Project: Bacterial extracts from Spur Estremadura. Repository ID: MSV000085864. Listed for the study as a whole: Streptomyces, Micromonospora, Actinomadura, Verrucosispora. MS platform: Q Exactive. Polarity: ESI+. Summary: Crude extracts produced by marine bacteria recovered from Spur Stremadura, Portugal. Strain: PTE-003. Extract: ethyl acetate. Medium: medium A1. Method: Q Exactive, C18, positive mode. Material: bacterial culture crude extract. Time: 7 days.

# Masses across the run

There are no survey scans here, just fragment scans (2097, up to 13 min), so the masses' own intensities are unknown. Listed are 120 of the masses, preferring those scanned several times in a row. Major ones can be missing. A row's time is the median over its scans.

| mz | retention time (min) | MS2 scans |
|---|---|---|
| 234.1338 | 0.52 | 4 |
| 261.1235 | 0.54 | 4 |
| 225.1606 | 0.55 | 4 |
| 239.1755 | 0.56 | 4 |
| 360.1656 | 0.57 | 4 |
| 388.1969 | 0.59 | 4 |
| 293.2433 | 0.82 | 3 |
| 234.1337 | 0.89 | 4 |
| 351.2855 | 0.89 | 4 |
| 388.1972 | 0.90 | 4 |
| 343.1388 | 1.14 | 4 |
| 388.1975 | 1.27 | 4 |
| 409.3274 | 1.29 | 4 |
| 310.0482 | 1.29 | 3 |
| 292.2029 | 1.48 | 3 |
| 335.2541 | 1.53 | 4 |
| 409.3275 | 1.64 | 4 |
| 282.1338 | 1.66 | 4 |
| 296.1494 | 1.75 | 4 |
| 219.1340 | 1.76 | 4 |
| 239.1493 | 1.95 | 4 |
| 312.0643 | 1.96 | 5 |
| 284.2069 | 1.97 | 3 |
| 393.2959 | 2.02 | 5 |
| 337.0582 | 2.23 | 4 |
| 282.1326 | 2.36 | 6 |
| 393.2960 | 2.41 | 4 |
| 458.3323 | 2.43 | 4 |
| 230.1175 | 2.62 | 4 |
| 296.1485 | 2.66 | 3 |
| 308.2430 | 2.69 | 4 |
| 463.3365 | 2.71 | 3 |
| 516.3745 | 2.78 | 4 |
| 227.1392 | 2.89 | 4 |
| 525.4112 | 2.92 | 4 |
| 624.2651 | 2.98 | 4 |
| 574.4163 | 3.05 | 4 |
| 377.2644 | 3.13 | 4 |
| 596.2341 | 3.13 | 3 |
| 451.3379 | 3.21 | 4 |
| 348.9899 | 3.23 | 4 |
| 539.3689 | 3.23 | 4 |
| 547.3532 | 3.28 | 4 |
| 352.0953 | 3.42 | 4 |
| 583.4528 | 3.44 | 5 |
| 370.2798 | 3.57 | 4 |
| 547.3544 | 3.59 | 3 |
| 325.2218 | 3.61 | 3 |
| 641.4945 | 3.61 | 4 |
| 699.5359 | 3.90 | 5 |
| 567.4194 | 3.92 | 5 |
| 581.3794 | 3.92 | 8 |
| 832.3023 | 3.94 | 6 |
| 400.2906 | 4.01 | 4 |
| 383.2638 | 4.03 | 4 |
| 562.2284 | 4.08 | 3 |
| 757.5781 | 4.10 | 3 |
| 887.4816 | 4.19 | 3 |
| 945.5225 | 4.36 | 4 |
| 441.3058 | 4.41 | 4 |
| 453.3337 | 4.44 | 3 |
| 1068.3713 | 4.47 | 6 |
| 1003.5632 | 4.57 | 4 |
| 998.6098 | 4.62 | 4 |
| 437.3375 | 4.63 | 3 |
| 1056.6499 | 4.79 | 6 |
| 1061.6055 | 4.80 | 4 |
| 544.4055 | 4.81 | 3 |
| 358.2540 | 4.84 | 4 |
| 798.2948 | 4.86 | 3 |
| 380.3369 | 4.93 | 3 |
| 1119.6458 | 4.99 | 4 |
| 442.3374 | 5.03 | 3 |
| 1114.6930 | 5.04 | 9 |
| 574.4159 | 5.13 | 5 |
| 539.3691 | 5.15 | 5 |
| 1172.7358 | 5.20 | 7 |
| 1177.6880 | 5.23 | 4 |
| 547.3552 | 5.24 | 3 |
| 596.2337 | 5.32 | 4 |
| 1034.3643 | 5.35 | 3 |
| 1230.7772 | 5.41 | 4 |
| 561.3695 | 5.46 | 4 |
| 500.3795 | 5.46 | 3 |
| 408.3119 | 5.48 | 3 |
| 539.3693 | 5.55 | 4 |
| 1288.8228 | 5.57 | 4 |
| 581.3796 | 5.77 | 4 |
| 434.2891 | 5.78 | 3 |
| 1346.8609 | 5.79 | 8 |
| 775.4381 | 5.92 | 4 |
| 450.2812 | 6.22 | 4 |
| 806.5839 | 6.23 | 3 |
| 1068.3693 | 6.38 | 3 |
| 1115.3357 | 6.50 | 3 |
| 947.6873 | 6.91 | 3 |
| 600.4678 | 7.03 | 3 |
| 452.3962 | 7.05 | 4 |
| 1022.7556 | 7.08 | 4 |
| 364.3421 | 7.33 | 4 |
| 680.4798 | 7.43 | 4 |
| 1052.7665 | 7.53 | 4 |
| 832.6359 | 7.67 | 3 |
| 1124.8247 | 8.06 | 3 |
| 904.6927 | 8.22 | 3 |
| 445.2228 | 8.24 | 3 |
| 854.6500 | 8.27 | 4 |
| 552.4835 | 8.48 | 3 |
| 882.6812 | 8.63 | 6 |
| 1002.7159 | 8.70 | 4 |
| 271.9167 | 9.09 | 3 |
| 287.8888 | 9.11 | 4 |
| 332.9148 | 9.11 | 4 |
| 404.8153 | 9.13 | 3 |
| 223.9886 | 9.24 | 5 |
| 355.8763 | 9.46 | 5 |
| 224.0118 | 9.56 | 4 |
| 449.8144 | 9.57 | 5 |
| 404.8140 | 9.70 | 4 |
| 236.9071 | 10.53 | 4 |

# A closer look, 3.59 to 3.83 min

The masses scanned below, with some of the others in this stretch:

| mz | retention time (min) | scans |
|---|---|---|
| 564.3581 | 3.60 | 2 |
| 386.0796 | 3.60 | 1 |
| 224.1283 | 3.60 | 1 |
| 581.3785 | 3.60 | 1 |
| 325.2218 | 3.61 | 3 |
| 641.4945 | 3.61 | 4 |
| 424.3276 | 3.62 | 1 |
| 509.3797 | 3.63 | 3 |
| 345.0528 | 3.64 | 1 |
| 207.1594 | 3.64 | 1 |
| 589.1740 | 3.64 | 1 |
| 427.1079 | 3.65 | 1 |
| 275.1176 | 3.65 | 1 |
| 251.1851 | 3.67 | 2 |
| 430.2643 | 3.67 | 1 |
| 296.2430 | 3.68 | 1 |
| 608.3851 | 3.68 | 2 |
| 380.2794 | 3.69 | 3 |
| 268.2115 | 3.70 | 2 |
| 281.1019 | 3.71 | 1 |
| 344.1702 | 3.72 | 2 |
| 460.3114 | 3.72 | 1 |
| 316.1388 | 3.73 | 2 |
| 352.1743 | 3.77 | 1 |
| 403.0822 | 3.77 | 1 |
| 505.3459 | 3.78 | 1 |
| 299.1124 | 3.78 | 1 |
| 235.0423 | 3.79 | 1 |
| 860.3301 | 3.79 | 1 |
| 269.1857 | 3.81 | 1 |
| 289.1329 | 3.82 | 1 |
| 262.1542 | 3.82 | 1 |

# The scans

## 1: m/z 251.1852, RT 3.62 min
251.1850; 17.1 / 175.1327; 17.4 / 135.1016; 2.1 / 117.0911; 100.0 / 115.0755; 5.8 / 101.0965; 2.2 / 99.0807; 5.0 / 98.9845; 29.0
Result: Fragments: 175.1327 C9H19O3+, 117.0911 C6H13O2+, 115.0755 C6H11O2+. C12H27O5+; most likely C12H26O5 as [M+H]+. No structure assigned. Likely class: Organooxygen compounds.
Ranked candidates for C12H26O5 [M+H]+:
CC(O)COC(C)COCC(C)OCC(C)O, p=0.13
Tetrapropylene glycol, CC(O)COC(C)COC(C)COC(C)CO, p=0.11
CC(O)COCC(C)OC(C)COCC(C)O, p=0.10
other, p=0.66

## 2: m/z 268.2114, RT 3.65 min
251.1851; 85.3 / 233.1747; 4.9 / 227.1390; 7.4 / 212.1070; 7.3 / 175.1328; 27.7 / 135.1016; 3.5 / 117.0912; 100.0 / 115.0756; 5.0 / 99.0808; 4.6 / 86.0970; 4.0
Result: Elutes with scan 1, and the two masses fit one molecule, C12H26O5, as [M+H]+ there and [M+NH4]+ here. That would make the ion C12H30NO5+.
Ranked candidates for C12H26O5 [M+NH4]+:
3-[3-[3-(3-hydroxypropoxy)propoxy]propoxy]propan-1-ol, OCCCOCCCOCCCOCCCO, p=0.22
CC(O)COCC(C)OC(C)COCC(C)O, p=0.10
CC(O)COC(C)COCC(C)OCC(C)O, p=0.03
other, p=0.65

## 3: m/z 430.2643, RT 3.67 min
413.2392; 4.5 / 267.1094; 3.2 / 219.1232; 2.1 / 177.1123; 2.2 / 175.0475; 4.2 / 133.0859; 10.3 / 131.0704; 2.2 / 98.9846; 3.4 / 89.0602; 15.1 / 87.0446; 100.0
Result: Fragments: 413.2392 C18H37O10+, 133.0859 C6H13O3+, 89.0602 C4H9O2+, 87.0446 C4H7O2+. C18H40NO10+; most likely C18H36O10 as [M+NH4]+. No structure assigned.
Ranked candidates for C18H36O10 [M+NH4]+:
CC(=O)OCCOCCOCCOCCOCCOCCOCCOCCO (in silico), p=0.19
OCCOCCOCCOC=COCCOCCOCCOCCOCCO, p=0.04
other, p=0.77

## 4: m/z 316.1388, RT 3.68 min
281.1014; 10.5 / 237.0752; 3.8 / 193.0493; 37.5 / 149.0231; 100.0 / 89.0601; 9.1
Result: C14H22NO7+; most likely C14H18O7 as [M+NH4]+. No structure assigned. Likely class: Benzene and substituted derivatives.
Ranked candidates for C14H18O7 [M+NH4]+:
4-[2-[2-(2-hydroxyethoxy)ethoxy]ethoxycarbonyl]benzoic acid, O=C(O)c1ccc(C(=O)OCCOCCOCCO)cc1, p=0.08
2-[2-[2-(2-hydroxyethoxy)ethoxy]ethoxycarbonyl]benzoic acid, O=C(O)c1ccccc1C(=O)OCCOCCOCCO, p=0.07
O=C(OCCO)c1ccccc1C(=O)OCCOCCO (in silico), p=0.04
other, p=0.81

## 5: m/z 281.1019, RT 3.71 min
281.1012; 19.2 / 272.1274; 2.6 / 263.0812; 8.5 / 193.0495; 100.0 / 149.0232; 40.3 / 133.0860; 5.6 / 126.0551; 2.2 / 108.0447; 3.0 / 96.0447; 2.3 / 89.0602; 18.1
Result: Appears at about the same time as scan 4, and the two masses fit one molecule, C14H18O7, as [M+NH4]+ there and [M+H-H2O]+ here. The ion is then C14H17O6+.

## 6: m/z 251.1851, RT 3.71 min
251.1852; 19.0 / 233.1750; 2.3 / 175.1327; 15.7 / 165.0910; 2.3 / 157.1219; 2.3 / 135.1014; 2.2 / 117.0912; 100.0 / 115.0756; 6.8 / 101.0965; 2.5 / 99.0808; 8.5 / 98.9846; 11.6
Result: Ion formula C12H27O5+; adduct and structure open. Likely class: Organooxygen compounds.

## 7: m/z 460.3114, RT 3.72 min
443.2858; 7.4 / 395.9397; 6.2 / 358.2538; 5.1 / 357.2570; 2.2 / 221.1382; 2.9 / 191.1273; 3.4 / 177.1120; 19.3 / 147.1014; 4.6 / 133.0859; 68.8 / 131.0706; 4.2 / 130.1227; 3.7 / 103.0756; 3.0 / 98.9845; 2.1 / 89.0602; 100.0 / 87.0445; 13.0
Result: Assigned ions: 177.1120 C8H17O4+, 133.0859 C6H13O3+, 89.0602 C4H9O2+, 87.0445 C4H7O2+. C20H46NO10+; most likely C20H42O10 as [M+NH4]+. No structure assigned. Likely class: Organooxygen compounds.

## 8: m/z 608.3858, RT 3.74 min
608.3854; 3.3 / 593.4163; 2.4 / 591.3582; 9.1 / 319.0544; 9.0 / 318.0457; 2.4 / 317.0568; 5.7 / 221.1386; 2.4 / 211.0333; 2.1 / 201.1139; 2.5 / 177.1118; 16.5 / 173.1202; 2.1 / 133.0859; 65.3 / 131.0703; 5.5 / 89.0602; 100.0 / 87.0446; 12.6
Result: Fragments: 133.0859 C6H13O3+, 89.0602 C4H9O2+. Formula C26H54O14, ion [M+NH4]+. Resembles HO-PEG13-OH (C(COCCOCCOCCOCCOCCOCCOCCOCCO)OCCOCCOCCOCCO) but not peak for peak; possibly an isomer.

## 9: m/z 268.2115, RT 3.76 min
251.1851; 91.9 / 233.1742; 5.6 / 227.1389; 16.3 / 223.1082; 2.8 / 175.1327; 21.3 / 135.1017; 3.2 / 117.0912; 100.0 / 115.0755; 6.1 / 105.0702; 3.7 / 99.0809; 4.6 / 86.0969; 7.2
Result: Appears at about the same time as scan 1, and the two masses fit one molecule, C12H26O5, as [M+H]+ there and [M+NH4]+ here. The ion is then C12H30NO5+.
Ranked candidates for C12H26O5 [M+NH4]+:
3-[3-[3-(3-hydroxypropoxy)propoxy]propoxy]propan-1-ol, OCCCOCCCOCCCOCCCO, p=0.22
CC(O)COCC(C)OC(C)COCC(C)O, p=0.10
CC(O)COC(C)COCC(C)OCC(C)O, p=0.03
other, p=0.65

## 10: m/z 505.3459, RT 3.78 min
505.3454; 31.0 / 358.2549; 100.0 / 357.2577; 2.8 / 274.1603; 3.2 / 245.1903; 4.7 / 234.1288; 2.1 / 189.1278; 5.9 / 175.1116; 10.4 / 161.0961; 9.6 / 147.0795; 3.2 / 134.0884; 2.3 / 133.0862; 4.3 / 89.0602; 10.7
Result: Low-mass fragments fit 89.0602 C4H9O2+. Tentative formulas, best first: C29H49N2O3S+, score 0.25.

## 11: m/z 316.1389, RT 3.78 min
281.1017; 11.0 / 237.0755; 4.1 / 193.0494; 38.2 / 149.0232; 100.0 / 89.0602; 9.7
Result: Assigned product ions: 281.1017 C14H17O6+, 149.0232 C8H5O3+, 89.0602 C4H9O2+. C14H22NO7+; most likely C14H18O7 as [M+NH4]+. No structure assigned. Likely class: Benzene and substituted derivatives.
Ranked candidates for C14H18O7 [M+NH4]+:
4-[2-[2-(2-hydroxyethoxy)ethoxy]ethoxycarbonyl]benzoic acid, O=C(O)c1ccc(C(=O)OCCOCCOCCO)cc1, p=0.08
2-[2-[2-(2-hydroxyethoxy)ethoxy]ethoxycarbonyl]benzoic acid, O=C(O)c1ccccc1C(=O)OCCOCCOCCO, p=0.07
O=C(OCCO)c1ccccc1C(=O)OCCOCCO (in silico), p=0.04
other, p=0.81

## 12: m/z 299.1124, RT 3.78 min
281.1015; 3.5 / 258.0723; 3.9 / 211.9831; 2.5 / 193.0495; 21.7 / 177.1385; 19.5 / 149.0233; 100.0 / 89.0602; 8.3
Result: Appears at about the same time as scan 4, and the two masses fit one molecule, C14H18O7, as [M+NH4]+ there and [M+H]+ here. That would make the ion C14H19O7+.
Ranked candidates for C14H18O7 [M+H]+:
O=C(OCCO)c1ccccc1C(=O)OCCOCCO (in silico), p=0.13
2-[2-[2-(2-hydroxyethoxy)ethoxy]ethoxycarbonyl]benzoic acid, O=C(O)c1ccccc1C(=O)OCCOCCOCCO, p=0.09
other, p=0.78

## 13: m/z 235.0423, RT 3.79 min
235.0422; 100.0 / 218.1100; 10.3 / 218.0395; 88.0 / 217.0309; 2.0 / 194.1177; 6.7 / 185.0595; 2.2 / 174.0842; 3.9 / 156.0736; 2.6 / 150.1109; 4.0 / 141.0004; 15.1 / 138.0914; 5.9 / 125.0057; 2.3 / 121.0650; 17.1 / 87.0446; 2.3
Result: Assigned ions: 141.0004 C6H5O2S+, 121.0650 C8H9O+. C12H11O3S+; most likely C12H10O3S as [M+H]+. No structure assigned.
Ranked candidates for C12H10O3S [M+H]+:
4-(4-hydroxyphenyl)sulfinylphenol, O=S(c1ccc(O)cc1)c1ccc(O)cc1, p=0.17
other, p=0.83

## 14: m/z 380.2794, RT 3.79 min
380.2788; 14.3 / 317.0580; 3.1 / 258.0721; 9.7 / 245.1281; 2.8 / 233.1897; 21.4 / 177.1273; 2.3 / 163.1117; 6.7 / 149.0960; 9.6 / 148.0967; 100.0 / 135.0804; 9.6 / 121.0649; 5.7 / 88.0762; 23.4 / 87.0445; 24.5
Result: Assigned product ions: 233.1897 C16H25O+, 148.0967 C6H14NO3+, 88.0762 C4H10NO+, 87.0445 C4H7O2+. Ion formula C22H38NO4+; adduct and structure open.

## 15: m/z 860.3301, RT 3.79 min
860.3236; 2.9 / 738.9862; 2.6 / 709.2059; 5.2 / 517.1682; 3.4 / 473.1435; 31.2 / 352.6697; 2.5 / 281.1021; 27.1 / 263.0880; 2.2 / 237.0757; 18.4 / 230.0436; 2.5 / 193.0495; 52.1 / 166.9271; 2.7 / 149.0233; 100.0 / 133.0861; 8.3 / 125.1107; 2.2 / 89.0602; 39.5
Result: Peaks explained: 193.0495 C10H9O4+, 149.0233 C8H5O3+, 89.0602 C4H9O2+. Tentative composition C42H54NO18+.

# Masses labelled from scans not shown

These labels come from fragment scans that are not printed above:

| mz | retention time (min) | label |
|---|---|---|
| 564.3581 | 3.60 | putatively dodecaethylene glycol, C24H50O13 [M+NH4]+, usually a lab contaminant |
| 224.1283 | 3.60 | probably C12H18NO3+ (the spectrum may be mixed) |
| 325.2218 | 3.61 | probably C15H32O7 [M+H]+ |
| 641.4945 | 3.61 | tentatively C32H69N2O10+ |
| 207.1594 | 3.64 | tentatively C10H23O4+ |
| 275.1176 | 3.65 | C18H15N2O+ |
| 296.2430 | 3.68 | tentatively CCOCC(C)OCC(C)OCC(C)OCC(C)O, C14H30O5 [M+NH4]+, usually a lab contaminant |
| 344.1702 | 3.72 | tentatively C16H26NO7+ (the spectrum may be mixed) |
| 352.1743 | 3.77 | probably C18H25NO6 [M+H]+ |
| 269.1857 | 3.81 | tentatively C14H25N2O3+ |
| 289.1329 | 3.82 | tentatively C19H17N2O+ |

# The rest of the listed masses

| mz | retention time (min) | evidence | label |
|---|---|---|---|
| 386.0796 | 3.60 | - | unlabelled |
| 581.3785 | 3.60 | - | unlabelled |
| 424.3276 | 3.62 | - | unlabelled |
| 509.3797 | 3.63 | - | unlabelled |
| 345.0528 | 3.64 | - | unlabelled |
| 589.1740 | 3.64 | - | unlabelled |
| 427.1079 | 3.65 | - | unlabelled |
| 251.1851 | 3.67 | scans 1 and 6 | probably C12H26O5 [M+H]+ |
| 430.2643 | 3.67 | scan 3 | probably C18H36O10 [M+NH4]+ |
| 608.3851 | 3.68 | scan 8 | tentatively HO-PEG13-OH or an isomer, C26H54O14 [M+NH4]+, usually a lab contaminant |
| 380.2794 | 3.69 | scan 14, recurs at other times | C22H38NO4+ (perhaps background, or a peak's tail) |
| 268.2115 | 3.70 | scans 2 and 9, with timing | probably [M+NH4]+ of the molecule that gives 251.1851 (C12H26O5) |
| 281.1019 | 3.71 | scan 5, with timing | probably [M+H-H2O]+ of the molecule that gives 299.1124 (C14H18O7) |
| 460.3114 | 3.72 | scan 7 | probably C20H42O10 [M+NH4]+ |
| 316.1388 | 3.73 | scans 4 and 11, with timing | probably [M+NH4]+ of the molecule that gives 299.1124 (C14H18O7) |
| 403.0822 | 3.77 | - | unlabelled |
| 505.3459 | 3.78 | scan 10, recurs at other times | unlabelled (perhaps background, or a peak's tail) |
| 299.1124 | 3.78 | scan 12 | probably C14H18O7 [M+H]+ |
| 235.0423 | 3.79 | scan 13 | probably C12H10O3S [M+H]+ |
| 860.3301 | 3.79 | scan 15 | tentatively C42H54NO18+ |
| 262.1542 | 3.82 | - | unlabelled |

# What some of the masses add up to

- At 3.67 min, 2 masses probably come from one molecule, C12H26O5: 251.1851 [M+H]+ and 268.2115 [M+NH4]+.
- At 3.78 min, 3 masses probably come from one molecule, C14H18O7: 299.1124 [M+H]+, 316.1388 [M+NH4]+ and 281.1019 [M+H-H2O]+.